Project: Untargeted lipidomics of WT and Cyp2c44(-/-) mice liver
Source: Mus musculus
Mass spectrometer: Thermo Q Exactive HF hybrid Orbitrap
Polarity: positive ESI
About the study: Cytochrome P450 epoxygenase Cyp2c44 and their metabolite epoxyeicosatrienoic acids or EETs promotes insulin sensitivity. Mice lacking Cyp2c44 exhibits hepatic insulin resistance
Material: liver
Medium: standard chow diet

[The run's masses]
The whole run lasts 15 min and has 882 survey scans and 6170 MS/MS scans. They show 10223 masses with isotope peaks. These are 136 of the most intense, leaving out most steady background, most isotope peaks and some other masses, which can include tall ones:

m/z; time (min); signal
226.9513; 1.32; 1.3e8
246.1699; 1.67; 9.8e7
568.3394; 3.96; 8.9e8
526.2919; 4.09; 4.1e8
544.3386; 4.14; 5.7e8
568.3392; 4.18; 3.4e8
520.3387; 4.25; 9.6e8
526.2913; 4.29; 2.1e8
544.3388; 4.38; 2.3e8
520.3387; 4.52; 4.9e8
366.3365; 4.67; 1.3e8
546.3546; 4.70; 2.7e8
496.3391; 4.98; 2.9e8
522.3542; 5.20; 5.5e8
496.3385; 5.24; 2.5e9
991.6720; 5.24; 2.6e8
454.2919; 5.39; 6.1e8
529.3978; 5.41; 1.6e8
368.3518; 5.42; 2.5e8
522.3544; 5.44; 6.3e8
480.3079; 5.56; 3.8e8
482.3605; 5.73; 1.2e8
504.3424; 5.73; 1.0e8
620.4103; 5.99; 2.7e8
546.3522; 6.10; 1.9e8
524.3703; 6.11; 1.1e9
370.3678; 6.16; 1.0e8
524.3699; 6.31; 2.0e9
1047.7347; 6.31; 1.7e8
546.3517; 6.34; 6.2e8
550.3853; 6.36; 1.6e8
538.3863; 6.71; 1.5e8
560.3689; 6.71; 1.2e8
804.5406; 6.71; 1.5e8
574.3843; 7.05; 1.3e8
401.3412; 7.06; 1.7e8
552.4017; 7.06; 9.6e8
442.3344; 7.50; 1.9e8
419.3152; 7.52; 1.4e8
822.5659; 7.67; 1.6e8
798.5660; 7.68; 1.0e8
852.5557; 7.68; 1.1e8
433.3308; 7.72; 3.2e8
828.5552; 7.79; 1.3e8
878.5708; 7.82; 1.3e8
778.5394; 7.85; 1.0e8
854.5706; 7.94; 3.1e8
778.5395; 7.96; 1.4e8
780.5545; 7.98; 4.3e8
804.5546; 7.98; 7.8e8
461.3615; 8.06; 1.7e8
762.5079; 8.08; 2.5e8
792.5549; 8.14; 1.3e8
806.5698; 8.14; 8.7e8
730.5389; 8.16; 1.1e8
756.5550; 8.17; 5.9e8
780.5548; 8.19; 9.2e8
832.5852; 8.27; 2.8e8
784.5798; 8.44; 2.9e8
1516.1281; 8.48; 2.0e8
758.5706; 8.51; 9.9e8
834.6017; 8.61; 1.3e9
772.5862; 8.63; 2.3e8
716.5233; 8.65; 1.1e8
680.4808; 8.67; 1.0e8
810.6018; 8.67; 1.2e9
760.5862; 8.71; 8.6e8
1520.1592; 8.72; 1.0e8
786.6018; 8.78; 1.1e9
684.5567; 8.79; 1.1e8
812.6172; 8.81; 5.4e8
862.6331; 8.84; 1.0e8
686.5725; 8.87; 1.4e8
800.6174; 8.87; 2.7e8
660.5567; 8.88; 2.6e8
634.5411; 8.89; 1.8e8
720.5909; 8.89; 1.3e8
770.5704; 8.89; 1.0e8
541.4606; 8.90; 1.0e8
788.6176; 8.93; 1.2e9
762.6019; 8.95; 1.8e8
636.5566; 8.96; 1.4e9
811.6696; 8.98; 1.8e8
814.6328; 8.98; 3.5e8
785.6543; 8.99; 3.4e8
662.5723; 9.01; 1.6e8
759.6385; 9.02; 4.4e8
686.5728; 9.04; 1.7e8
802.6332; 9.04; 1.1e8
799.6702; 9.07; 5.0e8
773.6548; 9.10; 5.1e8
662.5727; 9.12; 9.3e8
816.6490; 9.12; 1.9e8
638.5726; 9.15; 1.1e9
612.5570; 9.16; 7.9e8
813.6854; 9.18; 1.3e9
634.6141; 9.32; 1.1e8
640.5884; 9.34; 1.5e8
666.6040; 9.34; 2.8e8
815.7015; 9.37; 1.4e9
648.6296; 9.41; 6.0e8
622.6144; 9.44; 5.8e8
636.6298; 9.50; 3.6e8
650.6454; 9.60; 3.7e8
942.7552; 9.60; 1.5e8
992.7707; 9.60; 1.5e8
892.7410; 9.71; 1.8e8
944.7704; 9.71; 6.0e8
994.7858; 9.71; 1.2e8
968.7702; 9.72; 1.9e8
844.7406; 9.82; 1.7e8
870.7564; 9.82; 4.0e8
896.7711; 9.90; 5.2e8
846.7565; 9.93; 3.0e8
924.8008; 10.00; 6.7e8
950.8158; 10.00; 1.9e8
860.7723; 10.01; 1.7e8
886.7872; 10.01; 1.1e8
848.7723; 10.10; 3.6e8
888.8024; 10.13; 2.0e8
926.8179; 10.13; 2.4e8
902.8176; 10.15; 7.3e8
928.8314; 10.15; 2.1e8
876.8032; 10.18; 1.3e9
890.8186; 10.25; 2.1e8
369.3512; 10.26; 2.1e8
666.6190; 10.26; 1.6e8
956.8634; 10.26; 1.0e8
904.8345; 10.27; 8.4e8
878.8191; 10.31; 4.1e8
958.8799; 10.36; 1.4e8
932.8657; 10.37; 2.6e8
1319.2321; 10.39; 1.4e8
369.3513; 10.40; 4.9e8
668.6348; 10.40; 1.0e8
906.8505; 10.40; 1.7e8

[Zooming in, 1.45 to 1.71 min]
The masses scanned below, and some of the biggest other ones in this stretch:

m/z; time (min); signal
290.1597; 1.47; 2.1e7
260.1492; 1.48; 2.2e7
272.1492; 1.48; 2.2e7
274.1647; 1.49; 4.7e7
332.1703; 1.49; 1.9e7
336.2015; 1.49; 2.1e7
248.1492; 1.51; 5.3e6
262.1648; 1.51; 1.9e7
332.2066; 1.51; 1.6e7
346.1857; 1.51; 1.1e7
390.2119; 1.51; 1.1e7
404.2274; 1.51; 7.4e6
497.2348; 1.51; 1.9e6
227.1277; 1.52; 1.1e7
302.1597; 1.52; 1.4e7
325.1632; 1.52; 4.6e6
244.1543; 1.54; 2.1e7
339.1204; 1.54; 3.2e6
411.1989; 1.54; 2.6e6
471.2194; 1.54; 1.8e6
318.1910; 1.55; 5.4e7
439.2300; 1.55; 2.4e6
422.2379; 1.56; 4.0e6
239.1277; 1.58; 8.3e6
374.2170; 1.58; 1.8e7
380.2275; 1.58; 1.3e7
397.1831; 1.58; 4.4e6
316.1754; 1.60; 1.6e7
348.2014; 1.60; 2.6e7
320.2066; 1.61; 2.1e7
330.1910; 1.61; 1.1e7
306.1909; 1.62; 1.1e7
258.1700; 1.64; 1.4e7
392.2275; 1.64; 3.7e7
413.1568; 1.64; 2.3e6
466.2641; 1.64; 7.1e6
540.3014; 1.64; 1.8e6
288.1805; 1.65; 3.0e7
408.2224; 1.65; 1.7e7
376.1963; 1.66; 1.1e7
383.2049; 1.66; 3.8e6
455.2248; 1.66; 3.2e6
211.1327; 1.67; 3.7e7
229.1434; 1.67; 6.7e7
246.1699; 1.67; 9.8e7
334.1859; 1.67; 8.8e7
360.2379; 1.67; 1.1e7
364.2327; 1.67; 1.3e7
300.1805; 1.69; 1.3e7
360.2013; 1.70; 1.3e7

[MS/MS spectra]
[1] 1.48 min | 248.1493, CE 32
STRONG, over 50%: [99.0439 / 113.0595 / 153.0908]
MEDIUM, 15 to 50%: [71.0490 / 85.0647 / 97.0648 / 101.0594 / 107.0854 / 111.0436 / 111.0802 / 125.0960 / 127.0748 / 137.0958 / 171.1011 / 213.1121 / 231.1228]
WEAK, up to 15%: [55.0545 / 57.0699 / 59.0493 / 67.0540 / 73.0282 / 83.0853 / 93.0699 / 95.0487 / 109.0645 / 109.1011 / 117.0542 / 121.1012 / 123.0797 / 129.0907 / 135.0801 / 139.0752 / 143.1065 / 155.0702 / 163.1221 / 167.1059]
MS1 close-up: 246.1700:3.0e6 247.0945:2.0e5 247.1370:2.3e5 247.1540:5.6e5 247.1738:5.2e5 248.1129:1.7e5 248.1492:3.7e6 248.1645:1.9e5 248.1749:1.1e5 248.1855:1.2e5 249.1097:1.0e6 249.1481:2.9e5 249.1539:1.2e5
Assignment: Likely formula C11H18O5 ([M+NH4]+, ion C11H22NO5+).
Peak formulas, by exact mass: 55.0545 C4H7+; 57.0699 C4H9+; 59.0493 C3H7O+; 67.0540 C5H7+; 71.0490 C4H7O+; 73.0282 C3H5O2+; 83.0853 C6H11+; 85.0647 C5H9O+; 93.0699 C7H9+; 95.0487 C6H7O+; 97.0648 C6H9O+; 99.0439 C5H7O2+; 101.0594 C5H9O2+; 107.0854 C8H11+; 109.0645 C7H9O+; 109.1011 C8H13+; 111.0436 C6H7O2+; 111.0802 C7H11O+; 113.0595 C6H9O2+; 117.0542 C5H9O3+; 125.0960 C8H13O+; 127.0748 C7H11O2+; 129.0907 C7H13O2+; 135.0801 C9H11O+; 137.0958 C9H13O+; 139.0752 C8H11O2+; 143.1065 C8H15O2+; 153.0908 C9H13O2+; 155.0702 C8H11O3+; 167.1059 C10H15O2+; 171.1011 C9H15O3+ (loss of C2H7NO2); 213.1121 C11H17O4+ (loss of H2O + NH3); 231.1228 C11H19O5+ (loss of NH3)

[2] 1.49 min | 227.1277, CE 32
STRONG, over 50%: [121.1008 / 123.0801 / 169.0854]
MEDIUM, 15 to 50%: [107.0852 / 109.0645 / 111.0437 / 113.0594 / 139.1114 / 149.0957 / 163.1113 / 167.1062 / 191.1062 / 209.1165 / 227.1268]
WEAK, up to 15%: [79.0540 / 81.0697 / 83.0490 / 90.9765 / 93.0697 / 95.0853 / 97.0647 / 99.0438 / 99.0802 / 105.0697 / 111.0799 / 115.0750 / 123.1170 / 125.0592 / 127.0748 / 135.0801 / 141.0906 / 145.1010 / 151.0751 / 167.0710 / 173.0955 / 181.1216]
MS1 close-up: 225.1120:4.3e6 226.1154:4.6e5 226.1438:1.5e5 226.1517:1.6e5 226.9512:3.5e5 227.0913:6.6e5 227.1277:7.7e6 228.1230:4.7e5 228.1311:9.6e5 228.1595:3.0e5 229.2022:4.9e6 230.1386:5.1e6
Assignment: The ion is C12H19O4+.
Peak formulas, by exact mass: 79.0540 C6H7+; 81.0697 C6H9+; 83.0490 C5H7O+; 93.0697 C7H9+; 95.0853 C7H11+; 97.0647 C6H9O+; 99.0438 C5H7O2+; 99.0802 C6H11O+; 105.0697 C8H9+; 107.0852 C8H11+; 109.0645 C7H9O+; 111.0437 C6H7O2+; 111.0799 C7H11O+; 113.0594 C6H9O2+; 115.0750 C6H11O2+; 125.0592 C7H9O2+; 127.0748 C7H11O2+; 135.0801 C9H11O+ (loss of C3H8O3); 139.1114 C9H15O+ (loss of C3H4O3); 141.0906 C8H13O2+ (loss of C4H6O2); 145.1010 C11H13+; 149.0957 C10H13O+ (loss of C2H6O3); 151.0751 C9H11O2+ (loss of C3H8O2); 163.1113 C11H15O+ (loss of CH2O2 + H2O); 167.0710 C9H11O3+ (loss of C3H8O); 167.1062 C10H15O2+ (loss of C2H4O2); 169.0854 C9H13O3+ (loss of C3H6O); 173.0955 C12H13O+ (loss of 3 H2O); 181.1216 C11H17O2+ (loss of CH2O2); 191.1062 C12H15O2+ (loss of 2 H2O); 209.1165 C12H17O3+ (loss of H2O); 227.1268 precursor

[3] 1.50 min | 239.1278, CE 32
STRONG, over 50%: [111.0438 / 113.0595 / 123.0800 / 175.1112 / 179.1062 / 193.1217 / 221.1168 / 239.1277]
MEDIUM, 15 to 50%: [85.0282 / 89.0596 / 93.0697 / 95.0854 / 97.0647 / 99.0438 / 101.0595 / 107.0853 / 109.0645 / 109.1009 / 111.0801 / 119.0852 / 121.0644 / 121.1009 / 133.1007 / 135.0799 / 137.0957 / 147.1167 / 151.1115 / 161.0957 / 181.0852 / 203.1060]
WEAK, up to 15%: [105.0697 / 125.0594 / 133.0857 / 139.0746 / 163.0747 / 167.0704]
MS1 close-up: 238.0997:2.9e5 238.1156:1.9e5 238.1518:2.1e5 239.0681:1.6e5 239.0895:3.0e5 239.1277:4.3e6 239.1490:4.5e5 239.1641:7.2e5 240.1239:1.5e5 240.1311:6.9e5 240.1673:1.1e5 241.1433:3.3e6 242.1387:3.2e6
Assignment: The ion is C13H19O4+.
Peak formulas, by exact mass: 85.0282 C4H5O2+; 89.0596 C4H9O2+; 93.0697 C7H9+; 95.0854 C7H11+; 97.0647 C6H9O+; 99.0438 C5H7O2+; 101.0595 C5H9O2+; 105.0697 C8H9+; 107.0853 C8H11+; 109.0645 C7H9O+; 109.1009 C8H13+; 111.0438 C6H7O2+; 111.0801 C7H11O+; 113.0595 C6H9O2+; 119.0852 C9H11+; 121.0644 C8H9O+; 125.0594 C7H9O2+; 133.0857 C6H13O3+; 133.1007 C10H13+; 135.0799 C9H11O+; 137.0957 C9H13O+; 139.0746 C8H11O2+; 147.1167 C11H15+ (loss of C2H4O4); 151.1115 C10H15O+ (loss of C3H4O3); 161.0957 C11H13O+ (loss of C2H6O3); 163.0747 C10H11O2+ (loss of C3H8O2); 167.0704 C9H11O3+ (loss of C4H8O); 175.1112 C12H15O+ (loss of CH2O2 + H2O); 179.1062 C11H15O2+ (loss of C2H4O2); 181.0852 C10H13O3+ (loss of C3H6O); 193.1217 C12H17O2+ (loss of CH2O2); 203.1060 C13H15O2+ (loss of 2 H2O); 221.1168 C13H17O3+ (loss of H2O); 239.1277 precursor

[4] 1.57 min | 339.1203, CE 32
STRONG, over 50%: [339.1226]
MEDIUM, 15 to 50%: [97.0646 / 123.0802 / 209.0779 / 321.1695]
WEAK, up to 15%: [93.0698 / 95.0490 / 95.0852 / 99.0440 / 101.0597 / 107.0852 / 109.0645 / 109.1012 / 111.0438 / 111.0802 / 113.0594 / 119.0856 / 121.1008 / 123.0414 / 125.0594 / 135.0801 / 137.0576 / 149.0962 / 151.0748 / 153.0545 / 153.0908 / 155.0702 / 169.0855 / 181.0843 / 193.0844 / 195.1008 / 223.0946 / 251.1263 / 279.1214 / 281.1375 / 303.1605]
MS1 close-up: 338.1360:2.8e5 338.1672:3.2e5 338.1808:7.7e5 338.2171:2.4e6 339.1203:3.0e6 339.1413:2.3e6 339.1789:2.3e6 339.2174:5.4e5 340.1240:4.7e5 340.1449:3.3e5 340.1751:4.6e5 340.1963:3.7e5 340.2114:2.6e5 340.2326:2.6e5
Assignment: By mass alone: 119.0856 C9H11+, 109.1012 C8H13+, 107.0852 C8H11+, 95.0852 C7H11+, 93.0698 C7H9+. Formula candidates: C18H20NaO5+ 0.13. The spectrum may be mixed.

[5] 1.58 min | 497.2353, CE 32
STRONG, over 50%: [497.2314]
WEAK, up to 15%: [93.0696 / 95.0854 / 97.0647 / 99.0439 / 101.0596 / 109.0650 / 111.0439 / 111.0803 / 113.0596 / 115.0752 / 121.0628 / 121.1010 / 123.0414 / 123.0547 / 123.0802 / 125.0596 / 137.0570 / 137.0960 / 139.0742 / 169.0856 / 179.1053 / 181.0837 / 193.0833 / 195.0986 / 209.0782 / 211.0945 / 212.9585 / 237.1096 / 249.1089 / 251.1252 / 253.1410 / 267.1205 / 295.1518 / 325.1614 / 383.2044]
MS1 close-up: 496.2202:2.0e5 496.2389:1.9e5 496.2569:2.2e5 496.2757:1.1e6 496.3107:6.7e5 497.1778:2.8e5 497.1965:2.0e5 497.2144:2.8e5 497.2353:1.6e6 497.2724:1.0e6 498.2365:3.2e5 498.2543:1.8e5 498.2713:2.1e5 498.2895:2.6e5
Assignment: By mass alone: 109.0650 C7H9O+, 95.0854 C7H11+, 93.0696 C7H9+. The spectrum may be mixed.

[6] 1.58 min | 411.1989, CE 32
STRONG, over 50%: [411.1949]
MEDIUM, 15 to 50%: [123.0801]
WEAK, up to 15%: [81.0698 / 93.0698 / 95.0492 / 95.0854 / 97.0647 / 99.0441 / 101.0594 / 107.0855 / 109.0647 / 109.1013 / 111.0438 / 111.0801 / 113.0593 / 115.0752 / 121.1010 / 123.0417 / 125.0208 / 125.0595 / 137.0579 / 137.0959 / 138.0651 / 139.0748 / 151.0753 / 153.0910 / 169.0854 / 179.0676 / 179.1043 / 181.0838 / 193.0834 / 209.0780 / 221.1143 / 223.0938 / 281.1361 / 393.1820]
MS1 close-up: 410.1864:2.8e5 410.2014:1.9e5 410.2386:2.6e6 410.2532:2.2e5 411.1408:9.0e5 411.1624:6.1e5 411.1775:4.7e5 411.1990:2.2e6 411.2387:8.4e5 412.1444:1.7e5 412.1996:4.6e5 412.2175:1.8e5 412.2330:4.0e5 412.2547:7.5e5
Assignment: Ion formula probably C19H32NaO8+. The spectrum may be mixed.
Peak formulas, by exact mass: 81.0698 C6H9+; 93.0698 C7H9+; 95.0492 C6H7O+; 95.0854 C7H11+; 97.0647 C6H9O+; 99.0441 C5H7O2+; 101.0594 C5H9O2+; 107.0855 C8H11+; 109.0647 C7H9O+; 109.1013 C8H13+; 111.0438 C6H7O2+; 111.0801 C7H11O+; 113.0593 C6H9O2+; 115.0752 C6H11O2+; 123.0417 C5H8NaO2+; 125.0208 C4H6NaO3+; 125.0595 C7H9O2+; 137.0579 C6H10NaO2+; 137.0959 C9H13O+; 139.0748 C8H11O2+; 151.0753 C9H11O2+; 153.0910 C9H13O2+; 169.0854 C9H13O3+; 179.0676 C8H12NaO3+; 179.1043 C9H16NaO2+; 181.0838 C8H14NaO3+; 193.0834 C9H14NaO3+; 209.0780 C9H14NaO4+; 221.1143 C11H18NaO3+; 223.0938 C10H16NaO4+; 411.1949 precursor
Chance of each structure for C19H32O8 [M+Na]+: CCC1C=CC(C2CC(C(CCCCCCCC(=O)OC)OO)OO2)OO1 0.05; CC=CC1CC(C2CC(C(CCCCCCCC(=O)OC)OO)OO2)OO1 0.05; CCC(OO)C1CC(C2CC(C=CCCCCCCC(=O)OC)OO2)OO1 0.04; CCC(OO)C1CC(C2C=CC(CCCCCCCC(=O)OC)OO2)OO1 0.04; something else 0.82

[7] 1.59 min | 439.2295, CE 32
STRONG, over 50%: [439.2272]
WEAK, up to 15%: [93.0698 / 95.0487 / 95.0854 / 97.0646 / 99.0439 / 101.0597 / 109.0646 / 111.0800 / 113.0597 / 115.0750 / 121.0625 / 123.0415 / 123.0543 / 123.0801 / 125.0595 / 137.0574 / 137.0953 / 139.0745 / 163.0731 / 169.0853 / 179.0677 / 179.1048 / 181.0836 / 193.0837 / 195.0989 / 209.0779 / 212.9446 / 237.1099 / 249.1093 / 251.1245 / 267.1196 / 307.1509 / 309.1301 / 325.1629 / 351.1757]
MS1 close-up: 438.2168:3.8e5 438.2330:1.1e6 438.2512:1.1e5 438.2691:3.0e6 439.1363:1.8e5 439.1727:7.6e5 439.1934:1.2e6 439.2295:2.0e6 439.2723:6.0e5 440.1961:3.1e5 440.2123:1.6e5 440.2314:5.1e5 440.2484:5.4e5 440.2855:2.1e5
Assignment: Likely formula C21H36O8 ([M+Na]+, ion C21H36NaO8+). This scan alone may not settle the call. The spectrum may be mixed.
Peak formulas, by exact mass: 93.0698 C7H9+; 95.0487 C6H7O+; 95.0854 C7H11+; 97.0646 C6H9O+; 99.0439 C5H7O2+; 101.0597 C5H9O2+; 109.0646 C7H9O+; 111.0800 C7H11O+; 113.0597 C6H9O2+; 115.0750 C6H11O2+; 121.0625 C6H10NaO+; 123.0415 C5H8NaO2+; 125.0595 C7H9O2+; 137.0574 C6H10NaO2+; 137.0953 C9H13O+; 139.0745 C8H11O2+; 163.0731 C8H12NaO2+; 169.0853 C9H13O3+; 179.0677 C8H12NaO3+; 179.1048 C9H16NaO2+; 181.0836 C8H14NaO3+; 193.0837 C9H14NaO3+; 195.0989 C9H16NaO3+; 209.0779 C9H14NaO4+; 237.1099 C11H18NaO4+; 249.1093 C12H18NaO4+; 251.1245 C12H20NaO4+; 267.1196 C12H20NaO5+; 307.1509 C15H24NaO5+; 309.1301 C14H22NaO6+; 351.1757 C17H28NaO6+ (loss of C4H8O2); 439.2272 precursor

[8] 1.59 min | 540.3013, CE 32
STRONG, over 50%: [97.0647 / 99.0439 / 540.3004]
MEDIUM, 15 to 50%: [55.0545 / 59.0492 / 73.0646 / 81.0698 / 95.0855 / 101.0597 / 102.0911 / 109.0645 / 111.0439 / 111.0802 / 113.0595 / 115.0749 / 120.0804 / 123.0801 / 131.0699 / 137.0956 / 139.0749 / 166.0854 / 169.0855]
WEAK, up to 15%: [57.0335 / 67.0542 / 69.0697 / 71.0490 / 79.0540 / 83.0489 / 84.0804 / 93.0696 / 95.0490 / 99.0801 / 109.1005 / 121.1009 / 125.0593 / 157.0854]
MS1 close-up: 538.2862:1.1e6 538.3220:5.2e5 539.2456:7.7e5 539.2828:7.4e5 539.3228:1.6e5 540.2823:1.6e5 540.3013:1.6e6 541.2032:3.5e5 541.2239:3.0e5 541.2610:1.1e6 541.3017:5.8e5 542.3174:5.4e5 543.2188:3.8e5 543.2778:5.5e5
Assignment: Formula candidates: C24H46NO12+ 0.53; C28H48NO5P2+ 0.28. Assuming C24H46NO12+: assigned product ions: 169.0855 C9H13O3+, 166.0854 C9H12NO2+, 157.0854 C8H13O3+, 139.0749 C8H11O2+, 137.0956 C9H13O+, 131.0699 C6H11O3+, 125.0593 C7H9O2+, 115.0749 C6H11O2+, 113.0595 C6H9O2+, 111.0802 C7H11O+, 111.0439 C6H7O2+, 109.1005 C8H13+, 109.0645 C7H9O+, 101.0597 C5H9O2+, 99.0801 C6H11O+, 99.0439 C5H7O2+, 97.0647 C6H9O+, 95.0855 C7H11+, 95.0490 C6H7O+, 93.0696 C7H9+, 83.0489 C5H7O+, 81.0698 C6H9+, 79.0540 C6H7+, 73.0646 C4H9O+, 71.0490 C4H7O+, 69.0697 C5H9+, 67.0542 C5H7+, 59.0492 C3H7O+, 57.0335 C3H5O+, 55.0545 C4H7+.

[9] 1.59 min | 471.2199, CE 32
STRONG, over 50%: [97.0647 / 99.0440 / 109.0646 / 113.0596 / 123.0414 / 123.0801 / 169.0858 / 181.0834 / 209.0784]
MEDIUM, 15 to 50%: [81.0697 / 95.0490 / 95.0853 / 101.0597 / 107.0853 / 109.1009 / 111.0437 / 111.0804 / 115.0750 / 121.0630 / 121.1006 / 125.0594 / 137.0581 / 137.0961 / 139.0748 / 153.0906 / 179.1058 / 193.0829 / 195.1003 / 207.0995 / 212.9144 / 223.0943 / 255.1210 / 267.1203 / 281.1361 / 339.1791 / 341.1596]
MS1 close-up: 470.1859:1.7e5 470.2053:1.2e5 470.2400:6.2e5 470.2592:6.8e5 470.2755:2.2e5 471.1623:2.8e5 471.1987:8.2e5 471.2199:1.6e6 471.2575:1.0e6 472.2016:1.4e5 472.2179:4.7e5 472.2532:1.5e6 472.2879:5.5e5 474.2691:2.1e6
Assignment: Likely formula C21H36O10 ([M+Na]+, ion C21H36NaO10+). Another ion of the same compound would help confirm this. The spectrum may be mixed.
Peak formulas, by exact mass: 81.0697 C6H9+; 95.0490 C6H7O+; 95.0853 C7H11+; 97.0647 C6H9O+; 99.0440 C5H7O2+; 101.0597 C5H9O2+; 107.0853 C8H11+; 109.0646 C7H9O+; 109.1009 C8H13+; 111.0437 C6H7O2+; 111.0804 C7H11O+; 113.0596 C6H9O2+; 115.0750 C6H11O2+; 121.0630 C6H10NaO+; 123.0414 C5H8NaO2+; 125.0594 C7H9O2+; 137.0581 C6H10NaO2+; 137.0961 C9H13O+; 139.0748 C8H11O2+; 153.0906 C9H13O2+; 169.0858 C9H13O3+; 179.1058 C11H15O2+; 181.0834 C8H14NaO3+; 193.0829 C9H14NaO3+; 195.1003 C11H15O3+; 207.0995 C10H16NaO3+; 209.0784 C9H14NaO4+; 223.0943 C10H16NaO4+; 267.1203 C12H20NaO5+; 341.1596 C17H25O7+

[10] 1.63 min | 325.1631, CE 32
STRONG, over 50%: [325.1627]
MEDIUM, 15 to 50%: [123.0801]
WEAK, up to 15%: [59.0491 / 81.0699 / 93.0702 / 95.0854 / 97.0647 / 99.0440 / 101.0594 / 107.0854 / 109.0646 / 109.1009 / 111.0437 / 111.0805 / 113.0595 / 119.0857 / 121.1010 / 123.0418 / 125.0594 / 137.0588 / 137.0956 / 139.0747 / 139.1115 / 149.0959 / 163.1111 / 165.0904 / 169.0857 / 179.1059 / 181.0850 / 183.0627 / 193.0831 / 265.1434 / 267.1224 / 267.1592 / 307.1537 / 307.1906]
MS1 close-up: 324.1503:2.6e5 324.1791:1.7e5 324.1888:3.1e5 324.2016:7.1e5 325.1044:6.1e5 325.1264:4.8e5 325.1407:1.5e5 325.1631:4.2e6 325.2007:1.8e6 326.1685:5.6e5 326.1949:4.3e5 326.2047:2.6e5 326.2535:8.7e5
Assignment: Ion formula probably C15H26NaO6+.
Peak formulas, by exact mass: 59.0491 C3H7O+; 81.0699 C6H9+; 93.0702 C7H9+; 95.0854 C7H11+; 97.0647 C6H9O+; 99.0440 C5H7O2+; 101.0594 C5H9O2+; 107.0854 C8H11+; 109.0646 C7H9O+; 109.1009 C8H13+; 111.0437 C6H7O2+; 111.0805 C7H11O+; 113.0595 C6H9O2+; 119.0857 C9H11+; 123.0418 C5H8NaO2+; 125.0594 C7H9O2+; 137.0588 C8H9O2+; 137.0956 C9H13O+; 139.0747 C8H11O2+; 139.1115 C9H15O+; 149.0959 C10H13O+; 163.1111 C11H15O+; 165.0904 C10H13O2+; 169.0857 C9H13O3+; 179.1059 C11H15O2+; 181.0850 C10H13O3+; 183.0627 C7H12NaO4+; 193.0831 C9H14NaO3+; 265.1434 C15H21O4+; 267.1592 C15H23O4+; 325.1627 precursor

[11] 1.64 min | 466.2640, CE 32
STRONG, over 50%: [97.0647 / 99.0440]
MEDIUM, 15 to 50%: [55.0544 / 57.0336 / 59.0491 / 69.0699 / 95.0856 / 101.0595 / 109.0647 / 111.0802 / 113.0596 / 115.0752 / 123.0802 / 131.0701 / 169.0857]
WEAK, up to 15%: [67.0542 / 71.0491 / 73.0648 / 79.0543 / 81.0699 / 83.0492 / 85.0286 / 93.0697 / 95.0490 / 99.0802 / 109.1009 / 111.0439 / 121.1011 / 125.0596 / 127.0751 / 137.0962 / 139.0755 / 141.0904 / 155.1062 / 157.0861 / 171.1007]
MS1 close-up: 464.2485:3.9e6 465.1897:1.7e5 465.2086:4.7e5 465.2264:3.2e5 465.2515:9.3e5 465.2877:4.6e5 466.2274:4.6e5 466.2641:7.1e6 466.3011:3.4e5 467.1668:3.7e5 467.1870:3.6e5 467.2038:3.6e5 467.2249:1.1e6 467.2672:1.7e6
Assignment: Likely formula C21H36O10 ([M+NH4]+, ion C21H40NO10+).
Peak formulas, by exact mass: 55.0544 C4H7+; 57.0336 C3H5O+; 59.0491 C3H7O+; 67.0542 C5H7+; 69.0699 C5H9+; 71.0491 C4H7O+; 73.0648 C4H9O+; 79.0543 C6H7+; 81.0699 C6H9+; 83.0492 C5H7O+; 85.0286 C4H5O2+; 93.0697 C7H9+; 95.0490 C6H7O+; 95.0856 C7H11+; 97.0647 C6H9O+; 99.0440 C5H7O2+; 99.0802 C6H11O+; 101.0595 C5H9O2+; 109.0647 C7H9O+; 109.1009 C8H13+; 111.0439 C6H7O2+; 111.0802 C7H11O+; 113.0596 C6H9O2+; 115.0752 C6H11O2+; 125.0596 C7H9O2+; 127.0751 C7H11O2+; 131.0701 C6H11O3+; 137.0962 C9H13O+; 139.0755 C8H11O2+; 141.0904 C8H13O2+; 155.1062 C9H15O2+; 157.0861 C8H13O3+; 169.0857 C9H13O3+; 171.1007 C9H15O3+

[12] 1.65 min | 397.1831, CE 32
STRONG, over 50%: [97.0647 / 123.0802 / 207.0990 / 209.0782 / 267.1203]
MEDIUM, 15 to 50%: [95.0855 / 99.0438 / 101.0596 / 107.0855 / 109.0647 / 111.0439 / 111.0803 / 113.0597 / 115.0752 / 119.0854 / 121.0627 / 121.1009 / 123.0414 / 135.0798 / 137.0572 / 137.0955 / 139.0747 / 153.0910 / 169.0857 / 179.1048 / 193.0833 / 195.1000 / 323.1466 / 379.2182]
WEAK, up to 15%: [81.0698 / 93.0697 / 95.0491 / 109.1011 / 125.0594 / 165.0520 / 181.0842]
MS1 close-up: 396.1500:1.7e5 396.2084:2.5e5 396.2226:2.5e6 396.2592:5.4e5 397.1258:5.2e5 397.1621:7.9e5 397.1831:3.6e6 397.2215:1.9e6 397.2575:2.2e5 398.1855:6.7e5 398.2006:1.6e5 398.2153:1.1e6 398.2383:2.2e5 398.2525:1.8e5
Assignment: By mass alone: 119.0854 C9H11+, 109.1011 C8H13+, 107.0855 C8H11+, 95.0855 C7H11+, 93.0697 C7H9+, 81.0698 C6H9+. Formula candidates: C18H30NaO8+ 0.21.

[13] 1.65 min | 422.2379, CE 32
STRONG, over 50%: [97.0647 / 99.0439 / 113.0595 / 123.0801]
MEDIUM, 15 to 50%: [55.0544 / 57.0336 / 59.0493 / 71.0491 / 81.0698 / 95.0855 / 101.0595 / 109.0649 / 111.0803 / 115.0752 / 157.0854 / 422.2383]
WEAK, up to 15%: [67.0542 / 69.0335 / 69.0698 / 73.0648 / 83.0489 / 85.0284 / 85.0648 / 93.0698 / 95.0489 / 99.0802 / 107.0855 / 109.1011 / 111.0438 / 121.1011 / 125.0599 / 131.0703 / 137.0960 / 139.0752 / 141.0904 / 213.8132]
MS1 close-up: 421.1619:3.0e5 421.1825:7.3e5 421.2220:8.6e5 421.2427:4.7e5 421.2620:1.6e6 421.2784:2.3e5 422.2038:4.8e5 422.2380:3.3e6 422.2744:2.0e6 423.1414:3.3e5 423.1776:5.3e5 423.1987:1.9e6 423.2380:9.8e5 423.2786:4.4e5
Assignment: Likely formula C19H32O9 ([M+NH4]+, ion C19H36NO9+).
Peak formulas, by exact mass: 55.0544 C4H7+; 57.0336 C3H5O+; 59.0493 C3H7O+; 67.0542 C5H7+; 69.0335 C4H5O+; 69.0698 C5H9+; 71.0491 C4H7O+; 73.0648 C4H9O+; 81.0698 C6H9+; 83.0489 C5H7O+; 85.0284 C4H5O2+; 85.0648 C5H9O+; 93.0698 C7H9+; 95.0489 C6H7O+; 95.0855 C7H11+; 97.0647 C6H9O+; 99.0439 C5H7O2+; 99.0802 C6H11O+; 101.0595 C5H9O2+; 107.0855 C8H11+; 109.0649 C7H9O+; 109.1011 C8H13+; 111.0438 C6H7O2+; 111.0803 C7H11O+; 113.0595 C6H9O2+; 115.0752 C6H11O2+; 125.0599 C7H9O2+; 131.0703 C6H11O3+; 137.0960 C9H13O+; 139.0752 C8H11O2+; 141.0904 C8H13O2+; 157.0854 C8H13O3+; 422.2383 precursor

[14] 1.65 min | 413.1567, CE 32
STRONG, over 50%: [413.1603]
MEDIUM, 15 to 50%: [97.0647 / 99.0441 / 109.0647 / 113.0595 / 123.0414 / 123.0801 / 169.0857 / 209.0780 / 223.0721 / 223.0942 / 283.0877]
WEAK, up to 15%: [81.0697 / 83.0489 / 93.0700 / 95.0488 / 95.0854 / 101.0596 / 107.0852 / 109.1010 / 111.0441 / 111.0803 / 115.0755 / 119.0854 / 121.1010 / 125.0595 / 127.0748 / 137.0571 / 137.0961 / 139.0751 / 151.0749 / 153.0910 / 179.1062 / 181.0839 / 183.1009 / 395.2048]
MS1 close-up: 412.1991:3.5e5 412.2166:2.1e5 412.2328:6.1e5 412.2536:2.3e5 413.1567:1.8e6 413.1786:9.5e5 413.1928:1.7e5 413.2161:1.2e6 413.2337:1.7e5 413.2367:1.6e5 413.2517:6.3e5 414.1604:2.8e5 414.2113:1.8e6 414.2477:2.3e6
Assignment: By mass alone: 119.0854 C9H11+, 109.1010 C8H13+, 107.0852 C8H11+, 95.0854 C7H11+, 93.0700 C7H9+, 81.0697 C6H9+. Formula candidates: C21H26NaO7+ 0.14. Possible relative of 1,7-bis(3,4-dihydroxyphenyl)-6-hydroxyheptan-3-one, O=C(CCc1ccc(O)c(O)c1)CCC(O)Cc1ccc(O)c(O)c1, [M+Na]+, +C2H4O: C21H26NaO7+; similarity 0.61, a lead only. The spectrum may be mixed.

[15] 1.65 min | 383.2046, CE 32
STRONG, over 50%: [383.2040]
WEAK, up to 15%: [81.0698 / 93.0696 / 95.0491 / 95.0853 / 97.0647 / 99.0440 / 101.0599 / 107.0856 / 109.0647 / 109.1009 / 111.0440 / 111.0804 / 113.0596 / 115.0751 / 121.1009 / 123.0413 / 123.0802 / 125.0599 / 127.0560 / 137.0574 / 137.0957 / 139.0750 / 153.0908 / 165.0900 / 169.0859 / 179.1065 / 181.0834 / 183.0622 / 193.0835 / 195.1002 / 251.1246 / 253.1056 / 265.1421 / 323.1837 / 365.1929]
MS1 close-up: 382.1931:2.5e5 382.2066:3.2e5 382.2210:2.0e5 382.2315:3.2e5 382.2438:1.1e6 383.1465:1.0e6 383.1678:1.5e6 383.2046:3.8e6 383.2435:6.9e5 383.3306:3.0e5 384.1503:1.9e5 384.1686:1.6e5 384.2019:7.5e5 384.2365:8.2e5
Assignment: Ion formula probably C18H32NaO7+. This scan alone may not settle the call.
Peak formulas, by exact mass: 81.0698 C6H9+; 93.0696 C7H9+; 95.0491 C6H7O+; 95.0853 C7H11+; 97.0647 C6H9O+; 99.0440 C5H7O2+; 101.0599 C5H9O2+; 107.0856 C8H11+; 109.0647 C7H9O+; 109.1009 C8H13+; 111.0440 C6H7O2+; 111.0804 C7H11O+; 113.0596 C6H9O2+; 115.0751 C6H11O2+; 123.0413 C5H8NaO2+; 125.0599 C7H9O2+; 137.0574 C6H10NaO2+; 137.0957 C9H13O+; 139.0750 C8H11O2+; 153.0908 C9H13O2+; 165.0900 C10H13O2+; 169.0859 C9H13O3+; 179.1065 C11H15O2+; 181.0834 C8H14NaO3+; 183.0622 C7H12NaO4+; 193.0835 C9H14NaO3+; 195.1002 C11H15O3+; 251.1246 C12H20NaO4+; 253.1056 C11H18NaO5+; 365.1929 C18H30NaO6+ (loss of H2O); 383.2040 precursor

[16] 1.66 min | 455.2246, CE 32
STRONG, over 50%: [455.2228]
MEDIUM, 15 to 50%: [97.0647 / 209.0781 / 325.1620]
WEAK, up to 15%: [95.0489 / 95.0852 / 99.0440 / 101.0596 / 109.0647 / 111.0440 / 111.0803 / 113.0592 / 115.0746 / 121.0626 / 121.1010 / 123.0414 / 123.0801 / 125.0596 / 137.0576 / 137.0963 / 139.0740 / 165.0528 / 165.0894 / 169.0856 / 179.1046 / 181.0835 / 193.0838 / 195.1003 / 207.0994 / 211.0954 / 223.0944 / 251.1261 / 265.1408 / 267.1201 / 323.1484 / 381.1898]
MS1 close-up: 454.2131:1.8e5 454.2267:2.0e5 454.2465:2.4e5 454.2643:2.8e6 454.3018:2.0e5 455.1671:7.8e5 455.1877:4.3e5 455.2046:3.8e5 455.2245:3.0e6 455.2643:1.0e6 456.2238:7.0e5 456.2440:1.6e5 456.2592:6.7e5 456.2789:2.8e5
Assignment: Likely formula C21H36O9 ([M+Na]+, ion C21H36NaO9+).
Peak formulas, by exact mass: 95.0489 C6H7O+; 95.0852 C7H11+; 97.0647 C6H9O+; 99.0440 C5H7O2+; 101.0596 C5H9O2+; 109.0647 C7H9O+; 111.0440 C6H7O2+; 111.0803 C7H11O+; 113.0592 C6H9O2+; 115.0746 C6H11O2+; 121.0626 C6H10NaO+; 123.0414 C5H8NaO2+; 125.0596 C7H9O2+; 137.0576 C6H10NaO2+; 137.0963 C9H13O+; 139.0740 C8H11O2+; 165.0528 C7H10NaO3+; 165.0894 C8H14NaO2+; 169.0856 C9H13O3+; 179.1046 C9H16NaO2+; 181.0835 C8H14NaO3+; 193.0838 C9H14NaO3+; 195.1003 C11H15O3+; 207.0994 C10H16NaO3+; 209.0781 C9H14NaO4+; 211.0954 C11H15O4+; 223.0944 C10H16NaO4+; 265.1408 C13H22NaO4+; 267.1201 C12H20NaO5+; 455.2228 precursor

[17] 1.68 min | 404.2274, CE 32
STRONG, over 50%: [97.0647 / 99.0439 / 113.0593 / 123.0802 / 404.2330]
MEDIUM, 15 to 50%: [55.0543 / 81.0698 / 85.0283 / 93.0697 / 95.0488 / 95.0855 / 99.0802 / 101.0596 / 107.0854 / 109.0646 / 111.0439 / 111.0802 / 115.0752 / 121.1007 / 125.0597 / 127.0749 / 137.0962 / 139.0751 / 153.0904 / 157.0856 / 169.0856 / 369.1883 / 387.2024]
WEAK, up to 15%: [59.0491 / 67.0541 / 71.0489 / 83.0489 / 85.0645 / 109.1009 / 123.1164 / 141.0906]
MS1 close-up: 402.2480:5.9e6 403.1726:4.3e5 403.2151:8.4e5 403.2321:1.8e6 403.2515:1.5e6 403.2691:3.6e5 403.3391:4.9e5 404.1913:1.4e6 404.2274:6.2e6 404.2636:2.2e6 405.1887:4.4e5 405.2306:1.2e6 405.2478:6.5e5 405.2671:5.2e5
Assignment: Neutral losses: H2O + NH3 to 369.1883. Formula candidates: C19H34NO8+ 0.86. The first would be C19H30O8 as [M+NH4]+. Assuming C19H34NO8+: assigned ions: 387.2024 C19H31O8+, 369.1883 C19H29O7+, 169.0856 C9H13O3+, 157.0856 C8H13O3+, 153.0904 C9H13O2+, 141.0906 C8H13O2+, 139.0751 C8H11O2+, 137.0962 C9H13O+, 127.0749 C7H11O2+, 125.0597 C7H9O2+, 115.0752 C6H11O2+, 113.0593 C6H9O2+, 111.0802 C7H11O+, 111.0439 C6H7O2+, 109.1009 C8H13+, 109.0646 C7H9O+, 107.0854 C8H11+, 101.0596 C5H9O2+, 99.0802 C6H11O+, 99.0439 C5H7O2+, 97.0647 C6H9O+, 95.0855 C7H11+, 95.0488 C6H7O+, 93.0697 C7H9+, 85.0645 C5H9O+, 85.0283 C4H5O2+, 83.0489 C5H7O+, 81.0698 C6H9+, 71.0489 C4H7O+, 67.0541 C5H7+, 59.0491 C3H7O+, 55.0543 C4H7+.

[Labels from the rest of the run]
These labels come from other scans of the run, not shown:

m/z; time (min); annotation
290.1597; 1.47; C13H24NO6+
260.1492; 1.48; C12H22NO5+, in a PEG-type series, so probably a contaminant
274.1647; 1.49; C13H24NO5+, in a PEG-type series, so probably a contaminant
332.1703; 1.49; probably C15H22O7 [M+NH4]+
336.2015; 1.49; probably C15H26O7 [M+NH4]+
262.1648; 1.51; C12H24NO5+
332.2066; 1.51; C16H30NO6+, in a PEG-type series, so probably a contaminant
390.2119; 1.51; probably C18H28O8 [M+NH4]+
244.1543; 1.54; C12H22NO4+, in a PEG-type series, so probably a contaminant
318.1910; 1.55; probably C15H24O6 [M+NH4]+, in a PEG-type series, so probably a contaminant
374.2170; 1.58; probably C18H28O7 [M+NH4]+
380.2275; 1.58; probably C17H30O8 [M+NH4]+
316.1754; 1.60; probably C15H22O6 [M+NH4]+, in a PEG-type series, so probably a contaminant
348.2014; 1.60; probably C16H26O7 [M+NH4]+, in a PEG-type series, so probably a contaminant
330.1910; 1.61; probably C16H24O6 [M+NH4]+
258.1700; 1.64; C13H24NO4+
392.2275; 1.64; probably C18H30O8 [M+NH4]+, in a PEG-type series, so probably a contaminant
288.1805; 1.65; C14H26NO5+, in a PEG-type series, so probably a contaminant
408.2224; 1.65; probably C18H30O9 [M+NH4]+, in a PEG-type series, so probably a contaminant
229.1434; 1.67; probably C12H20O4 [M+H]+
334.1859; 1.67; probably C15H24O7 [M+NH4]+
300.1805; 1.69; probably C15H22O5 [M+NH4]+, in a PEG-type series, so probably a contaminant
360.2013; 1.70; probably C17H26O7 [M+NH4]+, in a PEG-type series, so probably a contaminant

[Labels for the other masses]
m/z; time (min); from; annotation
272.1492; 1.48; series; likely a PEG-type polymer or detergent, in a series 44.026 Da apart in neutral mass
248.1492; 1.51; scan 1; probably C11H18O5 [M+NH4]+
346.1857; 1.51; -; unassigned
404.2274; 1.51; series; likely a PEG-type polymer or detergent, in a series 44.026 Da apart in neutral mass
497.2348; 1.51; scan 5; unassigned
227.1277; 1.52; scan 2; C12H19O4+
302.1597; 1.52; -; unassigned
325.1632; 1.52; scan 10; tentatively C15H26NaO6+
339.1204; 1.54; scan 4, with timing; probably [M+K]+ of the molecule that gives 318.1910 (C15H24O6), in a PEG-type series, so probably a contaminant
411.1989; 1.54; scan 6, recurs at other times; tentatively C19H32NaO8+ (the spectrum may be mixed) (perhaps background, or a peak's tail)
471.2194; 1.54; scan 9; probably C21H36O10 [M+Na]+ (the spectrum may be mixed)
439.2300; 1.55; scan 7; probably C21H36O8 [M+Na]+ (the spectrum may be mixed)
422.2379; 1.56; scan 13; probably C19H32O9 [M+NH4]+
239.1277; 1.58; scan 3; C13H19O4+
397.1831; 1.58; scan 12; unassigned
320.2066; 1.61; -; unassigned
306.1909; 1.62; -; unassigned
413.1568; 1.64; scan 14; unassigned
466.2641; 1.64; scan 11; probably C21H36O10 [M+NH4]+
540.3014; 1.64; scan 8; unassigned
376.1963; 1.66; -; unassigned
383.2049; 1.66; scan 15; tentatively C18H32NaO7+
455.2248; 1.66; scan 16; probably C21H36O9 [M+Na]+
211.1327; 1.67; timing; probably [M+H-H2O]+ of the molecule that gives 229.1434 (C12H20O4)
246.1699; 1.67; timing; probably [M+NH4]+ of the molecule that gives 229.1434 (C12H20O4)
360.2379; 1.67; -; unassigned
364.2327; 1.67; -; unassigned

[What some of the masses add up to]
- At 1.55 min, 2 masses probably come from one molecule, C15H24O6, in a PEG-type series, so probably a contaminant: 318.1910 [M+NH4]+ and 339.1204 [M+K]+.
- At 1.67 min, 3 masses probably come from one molecule, C12H20O4: 229.1434 [M+H]+, 246.1699 [M+NH4]+ and 211.1327 [M+H-H2O]+.